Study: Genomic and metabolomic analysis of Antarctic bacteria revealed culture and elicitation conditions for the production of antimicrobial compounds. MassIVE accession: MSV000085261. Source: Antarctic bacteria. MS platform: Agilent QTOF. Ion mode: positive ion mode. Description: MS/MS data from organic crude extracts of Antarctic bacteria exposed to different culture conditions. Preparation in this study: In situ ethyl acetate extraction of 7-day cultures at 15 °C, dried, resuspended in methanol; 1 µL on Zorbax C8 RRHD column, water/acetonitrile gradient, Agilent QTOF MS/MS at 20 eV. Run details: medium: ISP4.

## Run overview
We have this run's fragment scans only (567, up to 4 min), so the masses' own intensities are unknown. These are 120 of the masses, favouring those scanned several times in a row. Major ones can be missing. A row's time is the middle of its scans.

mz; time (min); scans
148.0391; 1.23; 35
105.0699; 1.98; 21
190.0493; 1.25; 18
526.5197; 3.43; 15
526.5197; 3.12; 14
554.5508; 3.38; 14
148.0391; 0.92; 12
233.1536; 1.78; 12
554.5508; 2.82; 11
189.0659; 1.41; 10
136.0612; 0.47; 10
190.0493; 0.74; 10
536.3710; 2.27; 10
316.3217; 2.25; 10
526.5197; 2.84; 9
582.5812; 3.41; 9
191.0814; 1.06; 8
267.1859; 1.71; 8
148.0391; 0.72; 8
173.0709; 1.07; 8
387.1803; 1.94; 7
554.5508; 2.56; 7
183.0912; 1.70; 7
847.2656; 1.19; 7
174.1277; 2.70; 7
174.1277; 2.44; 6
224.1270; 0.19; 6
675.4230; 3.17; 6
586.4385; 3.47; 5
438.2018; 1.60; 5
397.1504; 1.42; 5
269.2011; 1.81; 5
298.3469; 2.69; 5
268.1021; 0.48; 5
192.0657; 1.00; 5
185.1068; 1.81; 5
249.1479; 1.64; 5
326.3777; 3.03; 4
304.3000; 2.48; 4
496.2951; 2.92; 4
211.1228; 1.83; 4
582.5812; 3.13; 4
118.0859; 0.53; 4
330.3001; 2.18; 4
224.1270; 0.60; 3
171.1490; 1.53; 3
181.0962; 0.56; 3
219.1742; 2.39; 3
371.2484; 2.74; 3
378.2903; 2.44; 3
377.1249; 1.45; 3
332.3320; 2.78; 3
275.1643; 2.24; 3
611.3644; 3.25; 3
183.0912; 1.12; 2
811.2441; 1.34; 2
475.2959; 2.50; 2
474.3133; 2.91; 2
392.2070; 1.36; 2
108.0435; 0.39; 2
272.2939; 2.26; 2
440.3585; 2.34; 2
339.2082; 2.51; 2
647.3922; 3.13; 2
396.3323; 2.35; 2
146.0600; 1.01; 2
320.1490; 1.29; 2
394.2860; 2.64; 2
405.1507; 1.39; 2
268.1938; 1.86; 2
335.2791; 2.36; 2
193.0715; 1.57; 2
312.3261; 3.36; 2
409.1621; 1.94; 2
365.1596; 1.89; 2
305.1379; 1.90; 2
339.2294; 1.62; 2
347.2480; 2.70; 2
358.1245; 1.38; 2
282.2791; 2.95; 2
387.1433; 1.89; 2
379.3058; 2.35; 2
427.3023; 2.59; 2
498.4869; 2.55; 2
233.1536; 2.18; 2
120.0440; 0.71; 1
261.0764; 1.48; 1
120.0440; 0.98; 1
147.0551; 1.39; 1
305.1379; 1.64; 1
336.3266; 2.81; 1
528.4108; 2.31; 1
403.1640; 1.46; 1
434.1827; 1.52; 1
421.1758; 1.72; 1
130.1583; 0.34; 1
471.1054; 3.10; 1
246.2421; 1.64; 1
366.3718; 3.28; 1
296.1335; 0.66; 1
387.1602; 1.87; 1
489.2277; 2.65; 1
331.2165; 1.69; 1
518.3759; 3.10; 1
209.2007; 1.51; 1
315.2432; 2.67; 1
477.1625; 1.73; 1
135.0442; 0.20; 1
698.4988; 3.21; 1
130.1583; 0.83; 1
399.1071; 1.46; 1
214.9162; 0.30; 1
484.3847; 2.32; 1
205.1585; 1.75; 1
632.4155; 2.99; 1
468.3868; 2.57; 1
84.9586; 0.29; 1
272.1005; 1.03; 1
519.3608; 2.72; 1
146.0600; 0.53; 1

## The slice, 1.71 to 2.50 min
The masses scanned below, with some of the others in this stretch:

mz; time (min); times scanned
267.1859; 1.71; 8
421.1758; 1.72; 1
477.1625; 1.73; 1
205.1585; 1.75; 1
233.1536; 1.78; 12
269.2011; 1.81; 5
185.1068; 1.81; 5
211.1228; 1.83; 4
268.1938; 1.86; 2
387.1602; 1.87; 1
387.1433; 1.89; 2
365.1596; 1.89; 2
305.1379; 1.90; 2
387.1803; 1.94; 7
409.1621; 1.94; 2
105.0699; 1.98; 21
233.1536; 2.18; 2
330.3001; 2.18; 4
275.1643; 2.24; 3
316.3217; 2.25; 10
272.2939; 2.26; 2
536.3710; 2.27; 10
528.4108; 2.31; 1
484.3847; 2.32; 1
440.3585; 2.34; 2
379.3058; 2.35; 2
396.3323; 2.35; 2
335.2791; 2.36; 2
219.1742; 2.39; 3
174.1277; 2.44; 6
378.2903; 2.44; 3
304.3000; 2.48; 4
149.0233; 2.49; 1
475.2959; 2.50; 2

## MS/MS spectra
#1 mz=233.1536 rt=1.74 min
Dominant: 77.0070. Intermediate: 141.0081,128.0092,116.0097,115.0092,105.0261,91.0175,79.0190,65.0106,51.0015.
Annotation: Ion formula C15H21O2+; adduct and structure open. This scan alone may not settle the call. Some main peaks are unassigned, so the spectrum may be mixed.

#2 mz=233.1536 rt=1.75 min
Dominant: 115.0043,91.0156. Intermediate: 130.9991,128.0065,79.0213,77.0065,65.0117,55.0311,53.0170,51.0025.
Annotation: Ion formula C15H21O2+; adduct and structure open. This scan alone may not settle the call. Some main peaks are unassigned, so the spectrum may be mixed.

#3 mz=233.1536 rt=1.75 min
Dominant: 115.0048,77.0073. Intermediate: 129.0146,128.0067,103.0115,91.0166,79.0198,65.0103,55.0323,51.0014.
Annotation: Ion formula C15H21O2+; adduct and structure open. This scan alone may not settle the call. Some main peaks are unassigned, so the spectrum may be mixed.

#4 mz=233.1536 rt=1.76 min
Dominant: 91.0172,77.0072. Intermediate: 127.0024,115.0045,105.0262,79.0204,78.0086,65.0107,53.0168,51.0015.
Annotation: Ion formula C15H21O2+; adduct and structure open. This scan alone may not settle the call. Some main peaks are unassigned, so the spectrum may be mixed.

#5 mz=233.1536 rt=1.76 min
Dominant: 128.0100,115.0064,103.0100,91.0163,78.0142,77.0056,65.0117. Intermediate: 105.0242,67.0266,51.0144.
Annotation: Ion formula C15H21O2+; adduct and structure open. This scan alone may not settle the call. Some main peaks are unassigned, so the spectrum may be mixed.

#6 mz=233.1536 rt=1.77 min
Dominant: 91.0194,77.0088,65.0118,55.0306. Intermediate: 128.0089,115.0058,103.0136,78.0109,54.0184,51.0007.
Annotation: Ion formula C15H21O2+; adduct and structure open. This scan alone may not settle the call. Some main peaks are unassigned, so the spectrum may be mixed.

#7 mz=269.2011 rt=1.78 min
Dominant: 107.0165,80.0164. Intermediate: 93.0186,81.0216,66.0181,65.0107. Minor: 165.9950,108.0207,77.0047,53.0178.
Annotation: Ion formula C18H25N2+; adduct and structure open. This scan alone may not settle the call. Some main peaks are unassigned, so the spectrum may be mixed.

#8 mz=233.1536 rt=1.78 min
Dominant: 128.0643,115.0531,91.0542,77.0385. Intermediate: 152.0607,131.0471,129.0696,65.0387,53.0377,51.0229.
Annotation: C15H21O2+; most likely C15H20O2 as [M+H]+. No structure assigned. This scan alone may not settle the call.
Fragment ions:
- 131.0471 C9H7O+
- 115.0531 C9H7+
- 91.0542 C7H7+
- 77.0385 C6H5+
- 65.0387 C5H5+
- 53.0377 C4H5+
- 51.0229 C4H3+

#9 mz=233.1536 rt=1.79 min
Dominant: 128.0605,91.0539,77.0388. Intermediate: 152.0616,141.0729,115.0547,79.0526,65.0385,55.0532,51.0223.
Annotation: C15H21O2+; most likely C15H20O2 as [M+H]+. No structure assigned.
Fragment ions:
- 115.0547 C9H7+
- 91.0539 C7H7+
- 79.0526 C6H7+
- 77.0388 C6H5+
- 65.0385 C5H5+
- 55.0532 C4H7+
- 51.0223 C4H3+

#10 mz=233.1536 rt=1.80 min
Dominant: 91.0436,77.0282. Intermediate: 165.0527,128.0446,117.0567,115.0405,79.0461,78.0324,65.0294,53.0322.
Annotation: Ion formula probably C15H21O2+. This scan alone may not settle the call. Some main peaks are unassigned, so the spectrum may be mixed.

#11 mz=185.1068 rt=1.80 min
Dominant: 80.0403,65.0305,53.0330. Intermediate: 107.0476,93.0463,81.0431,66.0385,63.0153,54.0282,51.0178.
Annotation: Ion formula probably C12H13N2+. This scan alone may not settle the call. Some main peaks are unassigned, so the spectrum may be mixed.

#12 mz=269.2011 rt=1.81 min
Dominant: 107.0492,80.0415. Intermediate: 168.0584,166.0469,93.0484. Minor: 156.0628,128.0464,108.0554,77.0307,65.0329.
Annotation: Ion formula C18H25N2+; adduct and structure open. This scan alone may not settle the call. Some main peaks are unassigned, so the spectrum may be mixed.

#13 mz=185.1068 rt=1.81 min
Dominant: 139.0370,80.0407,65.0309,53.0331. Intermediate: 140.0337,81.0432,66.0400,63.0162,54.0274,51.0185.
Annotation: Ion formula probably C12H13N2+. This scan alone may not settle the call. Some main peaks are unassigned, so the spectrum may be mixed.

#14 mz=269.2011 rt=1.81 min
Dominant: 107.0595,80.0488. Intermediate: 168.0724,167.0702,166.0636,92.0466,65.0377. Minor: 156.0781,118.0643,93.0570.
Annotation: [M+H]+ of C18H24N2, probably 6PPD, CC(C)CC(C)Nc1ccc(Nc2ccccc2)cc1.
Fragment ions:
- 118.0643 C8H8N+
- 107.0595 C6H7N2+
- 80.0488 C5H6N+
- 65.0377 C5H5+
Possible structures for C18H24N2 [M+H]+ (probability):
- 6PPD, CC(C)CC(C)Nc1ccc(Nc2ccccc2)cc1, p=88%
- 4-N-hexan-2-yl-1-N-phenylbenzene-1,4-diamine, CCCCC(C)Nc1ccc(Nc2ccccc2)cc1, p=4%
- something else, p=8%

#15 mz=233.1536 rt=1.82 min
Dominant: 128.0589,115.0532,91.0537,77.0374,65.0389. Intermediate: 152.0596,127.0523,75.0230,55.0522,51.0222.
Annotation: C15H21O2+; most likely C15H20O2 as [M+H]+. No structure assigned.
Fragment ions:
- 127.0523 C10H7+
- 115.0532 C9H7+
- 91.0537 C7H7+
- 77.0374 C6H5+
- 65.0389 C5H5+
- 51.0222 C4H3+

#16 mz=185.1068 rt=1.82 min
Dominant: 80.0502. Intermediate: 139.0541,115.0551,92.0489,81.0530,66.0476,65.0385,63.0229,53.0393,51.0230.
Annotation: C12H13N2+; most likely C12H12N2 as [M+H]+. No structure assigned.
Fragment ions:
- 139.0541 C11H7+
- 115.0551 C9H7+
- 92.0489 C6H6N+
- 80.0502 C5H6N+
- 65.0385 C5H5+
- 63.0229 C5H3+
- 53.0393 C4H5+
- 51.0230 C4H3+

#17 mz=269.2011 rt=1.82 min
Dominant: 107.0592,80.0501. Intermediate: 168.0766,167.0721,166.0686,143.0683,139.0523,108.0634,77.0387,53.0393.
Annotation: [M+H]+ of C18H24N2, probably 6PPD, CC(C)CC(C)Nc1ccc(Nc2ccccc2)cc1. Class: Organonitrogen compounds.
Fragment ions:
- 139.0523 C11H7+
- 107.0592 C6H7N2+
- 80.0501 C5H6N+
- 77.0387 C6H5+ phenyl
- 53.0393 C4H5+
Possible structures for C18H24N2 [M+H]+ (probability):
- 6PPD, CC(C)CC(C)Nc1ccc(Nc2ccccc2)cc1, p=86%
- 4-N-hexan-2-yl-1-N-phenylbenzene-1,4-diamine, CCCCC(C)Nc1ccc(Nc2ccccc2)cc1, p=4%
- something else, p=10%

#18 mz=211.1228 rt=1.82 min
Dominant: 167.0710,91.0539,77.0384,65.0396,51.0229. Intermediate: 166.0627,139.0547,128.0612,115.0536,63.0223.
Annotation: C14H15N2+; most likely C14H14N2 as [M+H]+. No structure assigned.
Fragment ions:
- 139.0547 C11H7+
- 115.0536 C9H7+
- 91.0539 C7H7+
- 77.0384 C6H5+
- 65.0396 C5H5+
- 63.0223 C5H3+
- 51.0229 C4H3+
Possible structures for C14H14N2 [M+H]+ (probability):
- N,N-diphenylaziridin-1-amine, c1ccc(N(c2ccccc2)N2CC2)cc1, p=7%
- 2-ethenyl-1,1-diphenylhydrazine, C=CNN(c1ccccc1)c1ccccc1, p=5%
- something else, p=88%

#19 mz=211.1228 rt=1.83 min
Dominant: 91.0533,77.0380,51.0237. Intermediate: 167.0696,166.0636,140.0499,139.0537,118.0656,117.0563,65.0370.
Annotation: C14H15N2+; most likely C14H14N2 as [M+H]+. No structure assigned.
Fragment ions:
- 166.0636 C12H8N+
- 140.0499 C10H6N+
- 139.0537 C11H7+
- 118.0656 C8H8N+
- 91.0533 C7H7+
- 77.0380 C6H5+
- 65.0370 C5H5+
- 51.0237 C4H3+
Possible structures for C14H14N2 [M+H]+ (probability):
- N,N-diphenylaziridin-1-amine, c1ccc(N(c2ccccc2)N2CC2)cc1, p=7%
- 2-ethenyl-1,1-diphenylhydrazine, C=CNN(c1ccccc1)c1ccccc1, p=5%
- something else, p=88%

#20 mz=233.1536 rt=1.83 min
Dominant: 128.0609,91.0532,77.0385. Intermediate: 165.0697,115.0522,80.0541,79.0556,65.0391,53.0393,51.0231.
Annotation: C15H21O2+; most likely C15H20O2 as [M+H]+. No structure assigned.
Fragment ions:
- 115.0522 C9H7+
- 91.0532 C7H7+
- 77.0385 C6H5+
- 65.0391 C5H5+
- 53.0393 C4H5+
- 51.0231 C4H3+

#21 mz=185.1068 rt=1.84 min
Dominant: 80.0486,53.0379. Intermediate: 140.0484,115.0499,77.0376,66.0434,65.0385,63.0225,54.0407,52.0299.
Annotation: C12H13N2+; most likely C12H12N2 as [M+H]+. No structure assigned.
Fragment ions:
- 140.0484 C10H6N+
- 80.0486 C5H6N+
- 77.0376 C6H5+
- 65.0385 C5H5+
- 63.0225 C5H3+
- 53.0379 C4H5+

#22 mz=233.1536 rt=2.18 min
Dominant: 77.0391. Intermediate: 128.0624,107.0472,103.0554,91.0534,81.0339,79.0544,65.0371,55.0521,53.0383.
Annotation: C15H21O2+; most likely C15H20O2 as [M+H]+. No structure assigned.
Fragment ions:
- 107.0472 C7H7O+
- 103.0554 C8H7+
- 91.0534 C7H7+
- 81.0339 C5H5O+
- 79.0544 C6H7+
- 77.0391 C6H5+
- 65.0371 C5H5+
- 53.0383 C4H5+

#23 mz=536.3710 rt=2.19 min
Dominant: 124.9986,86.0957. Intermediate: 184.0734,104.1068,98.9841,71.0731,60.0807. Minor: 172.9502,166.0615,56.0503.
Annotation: Lipid LPC 19:1 (C27H54NO7P, [M+H]+); chains and positions are not fixed.
Fragment ions:
- 166.0615 C5H13NO3P+
- 124.9986 C2H6O4P+
- 104.1068 C5H14NO+
- 98.9841 H4O4P+
- 86.0957 C5H12N+
- 60.0807 C3H10N+
- 56.0503 C3H6N+

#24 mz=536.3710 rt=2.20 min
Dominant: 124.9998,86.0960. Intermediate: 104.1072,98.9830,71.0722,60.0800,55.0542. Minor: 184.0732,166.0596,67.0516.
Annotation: Lipid LPC 19:1 (C27H54NO7P, [M+H]+); chains and positions are not fixed.
Fragment ions:
- 184.0732 C5H15NO4P+
- 124.9998 C2H6O4P+
- 104.1072 C5H14NO+
- 98.9830 H4O4P+
- 86.0960 C5H12N+
- 60.0800 C3H10N+
- 55.0542 C4H7+

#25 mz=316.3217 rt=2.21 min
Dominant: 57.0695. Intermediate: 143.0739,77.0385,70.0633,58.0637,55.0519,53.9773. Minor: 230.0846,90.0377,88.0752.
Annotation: Ion formula C19H42NO2+; adduct and structure open.
Fragment ions:
- 88.0752 C4H10NO+
- 70.0633 C4H8N+
- 58.0637 C3H8N+
- 57.0695 C4H9+
Possible structures for C19H41NO2 [M+H]+ (probability):
- 2-[2-hydroxyethyl(pentadecyl)amino]ethanol, CCCCCCCCCCCCCCCN(CCO)CCO, p=26%
- something else, p=74%

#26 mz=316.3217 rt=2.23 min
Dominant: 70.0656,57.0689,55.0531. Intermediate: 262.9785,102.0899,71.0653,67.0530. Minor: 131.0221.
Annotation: Tentatively 2-[2-hydroxyethyl(pentadecyl)amino]ethanol, CCCCCCCCCCCCCCCN(CCO)CCO or a related isomer (C19H41NO2, [M+H]+).
Fragment ions:
- 102.0899 C5H12NO+
- 70.0656 C4H8N+
- 67.0530 C5H7+
- 57.0689 C4H9+
- 55.0531 C4H7+

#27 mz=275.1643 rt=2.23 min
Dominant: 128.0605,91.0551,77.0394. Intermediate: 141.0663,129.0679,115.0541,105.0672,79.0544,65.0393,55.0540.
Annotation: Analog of Androst-4-ene-3, 6, 17-trione (CC12CCC3C(CC(=O)C4=CC(=O)CCC43C)C1CCC2=O); mass difference -26.0157, -C2H2. (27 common, 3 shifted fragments) Formula C17H22O3, [M+H]+. The formula is firmer than the structure.
Fragment ions:
- 129.0679 C10H9+
- 115.0541 C9H7+
- 91.0551 C7H7+
- 79.0544 C6H7+
- 77.0394 C6H5+
- 65.0393 C5H5+
- 55.0540 C4H7+

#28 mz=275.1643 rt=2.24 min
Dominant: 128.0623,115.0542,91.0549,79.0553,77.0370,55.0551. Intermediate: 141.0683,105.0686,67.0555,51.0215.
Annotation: Ion formula probably C17H23O3+. This scan alone may not settle the call.
Fragment ions:
- 141.0683 C11H9+
- 115.0542 C9H7+
- 105.0686 C8H9+
- 91.0549 C7H7+
- 79.0553 C6H7+
- 77.0370 C6H5+
- 67.0555 C5H7+
- 55.0551 C4H7+
- 51.0215 C4H3+

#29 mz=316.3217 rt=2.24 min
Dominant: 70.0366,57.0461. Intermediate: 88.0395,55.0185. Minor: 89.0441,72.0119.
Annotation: Ion formula C19H42NO2+; adduct and structure open. This scan alone may not settle the call. Some main peaks are unassigned, so the spectrum may be mixed.

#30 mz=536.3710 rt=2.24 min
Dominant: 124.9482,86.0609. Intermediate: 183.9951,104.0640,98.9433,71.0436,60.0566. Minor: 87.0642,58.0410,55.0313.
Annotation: Ion formula C27H55NO7P+; adduct and structure open. This scan alone may not settle the call.

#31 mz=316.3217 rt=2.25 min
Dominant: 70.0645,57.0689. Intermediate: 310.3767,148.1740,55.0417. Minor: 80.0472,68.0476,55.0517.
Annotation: Tentatively 2-[2-hydroxyethyl(pentadecyl)amino]ethanol, CCCCCCCCCCCCCCCN(CCO)CCO or a related isomer (C19H41NO2, [M+H]+).
Fragment ions:
- 70.0645 C4H8N+
- 57.0689 C4H9+

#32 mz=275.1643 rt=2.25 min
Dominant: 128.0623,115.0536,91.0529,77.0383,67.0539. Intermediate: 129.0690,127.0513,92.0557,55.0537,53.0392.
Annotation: Ion formula probably C17H23O3+.
Fragment ions:
- 129.0690 C10H9+
- 115.0536 C9H7+
- 91.0529 C7H7+
- 77.0383 C6H5+
- 67.0539 C5H7+
- 55.0537 C4H7+
- 53.0392 C4H5+

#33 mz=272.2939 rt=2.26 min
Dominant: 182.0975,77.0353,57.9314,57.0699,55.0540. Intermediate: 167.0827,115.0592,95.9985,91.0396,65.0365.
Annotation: Ion formula probably C17H38NO+. This scan alone may not settle the call. Some main peaks are unassigned, so the spectrum may be mixed.

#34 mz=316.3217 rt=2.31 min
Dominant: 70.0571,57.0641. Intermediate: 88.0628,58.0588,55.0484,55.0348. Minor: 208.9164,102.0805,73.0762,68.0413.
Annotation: Ion formula probably C19H42NO2+. This scan alone may not settle the call. Some main peaks are unassigned, so the spectrum may be mixed.

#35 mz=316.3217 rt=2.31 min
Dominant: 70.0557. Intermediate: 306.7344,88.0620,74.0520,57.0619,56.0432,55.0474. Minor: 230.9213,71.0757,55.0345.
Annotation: Ion formula C19H42NO2+; adduct and structure open. This scan alone may not settle the call. Some main peaks are unassigned, so the spectrum may be mixed.

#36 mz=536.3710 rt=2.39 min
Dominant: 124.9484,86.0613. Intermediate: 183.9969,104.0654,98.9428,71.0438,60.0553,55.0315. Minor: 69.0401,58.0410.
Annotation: Ion formula C27H55NO7P+; adduct and structure open. This scan alone may not settle the call. Some main peaks are unassigned, so the spectrum may be mixed.

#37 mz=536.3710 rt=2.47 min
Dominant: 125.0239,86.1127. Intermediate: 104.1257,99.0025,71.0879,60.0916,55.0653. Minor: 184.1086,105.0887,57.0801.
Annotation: Ion formula C27H55NO7P+; adduct and structure open. This scan alone may not settle the call. Some main peaks are unassigned, so the spectrum may be mixed.

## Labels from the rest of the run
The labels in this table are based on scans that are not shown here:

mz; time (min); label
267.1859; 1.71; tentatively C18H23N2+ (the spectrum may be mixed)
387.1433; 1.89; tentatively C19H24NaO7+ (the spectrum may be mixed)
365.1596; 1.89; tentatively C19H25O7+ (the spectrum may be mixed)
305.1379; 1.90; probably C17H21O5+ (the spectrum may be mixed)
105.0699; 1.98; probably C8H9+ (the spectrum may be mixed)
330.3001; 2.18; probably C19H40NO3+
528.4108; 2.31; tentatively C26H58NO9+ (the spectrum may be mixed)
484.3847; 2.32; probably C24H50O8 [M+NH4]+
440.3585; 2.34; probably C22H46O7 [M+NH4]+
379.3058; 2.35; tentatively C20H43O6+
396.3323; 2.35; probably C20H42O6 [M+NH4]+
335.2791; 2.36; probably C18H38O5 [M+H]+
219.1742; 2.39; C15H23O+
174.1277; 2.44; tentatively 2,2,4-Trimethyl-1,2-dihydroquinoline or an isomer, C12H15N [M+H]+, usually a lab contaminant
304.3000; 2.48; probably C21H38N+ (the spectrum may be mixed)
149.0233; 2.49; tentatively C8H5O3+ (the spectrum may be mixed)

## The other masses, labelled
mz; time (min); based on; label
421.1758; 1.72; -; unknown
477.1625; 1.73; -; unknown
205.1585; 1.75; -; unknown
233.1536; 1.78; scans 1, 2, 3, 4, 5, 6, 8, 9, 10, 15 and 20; probably C15H20O2 [M+H]+
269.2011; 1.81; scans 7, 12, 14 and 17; likely 6PPD, C18H24N2 [M+H]+, usually a lab contaminant
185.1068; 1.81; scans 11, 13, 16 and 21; probably C12H12N2 [M+H]+
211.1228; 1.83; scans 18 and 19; probably C14H14N2 [M+H]+
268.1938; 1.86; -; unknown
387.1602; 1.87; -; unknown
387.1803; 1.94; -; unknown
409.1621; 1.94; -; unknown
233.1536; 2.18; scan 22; probably C15H20O2 [M+H]+
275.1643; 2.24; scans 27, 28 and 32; probably C17H22O3 [M+H]+
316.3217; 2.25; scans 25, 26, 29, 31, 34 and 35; tentatively 2-[2-hydroxyethyl(pentadecyl)amino]ethanol or an isomer, C19H41NO2 [M+H]+, usually a lab contaminant
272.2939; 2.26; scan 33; tentatively C17H38NO+ (the spectrum may be mixed)
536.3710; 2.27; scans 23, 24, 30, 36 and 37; LPC 19:1, C27H54NO7P [M+H]+
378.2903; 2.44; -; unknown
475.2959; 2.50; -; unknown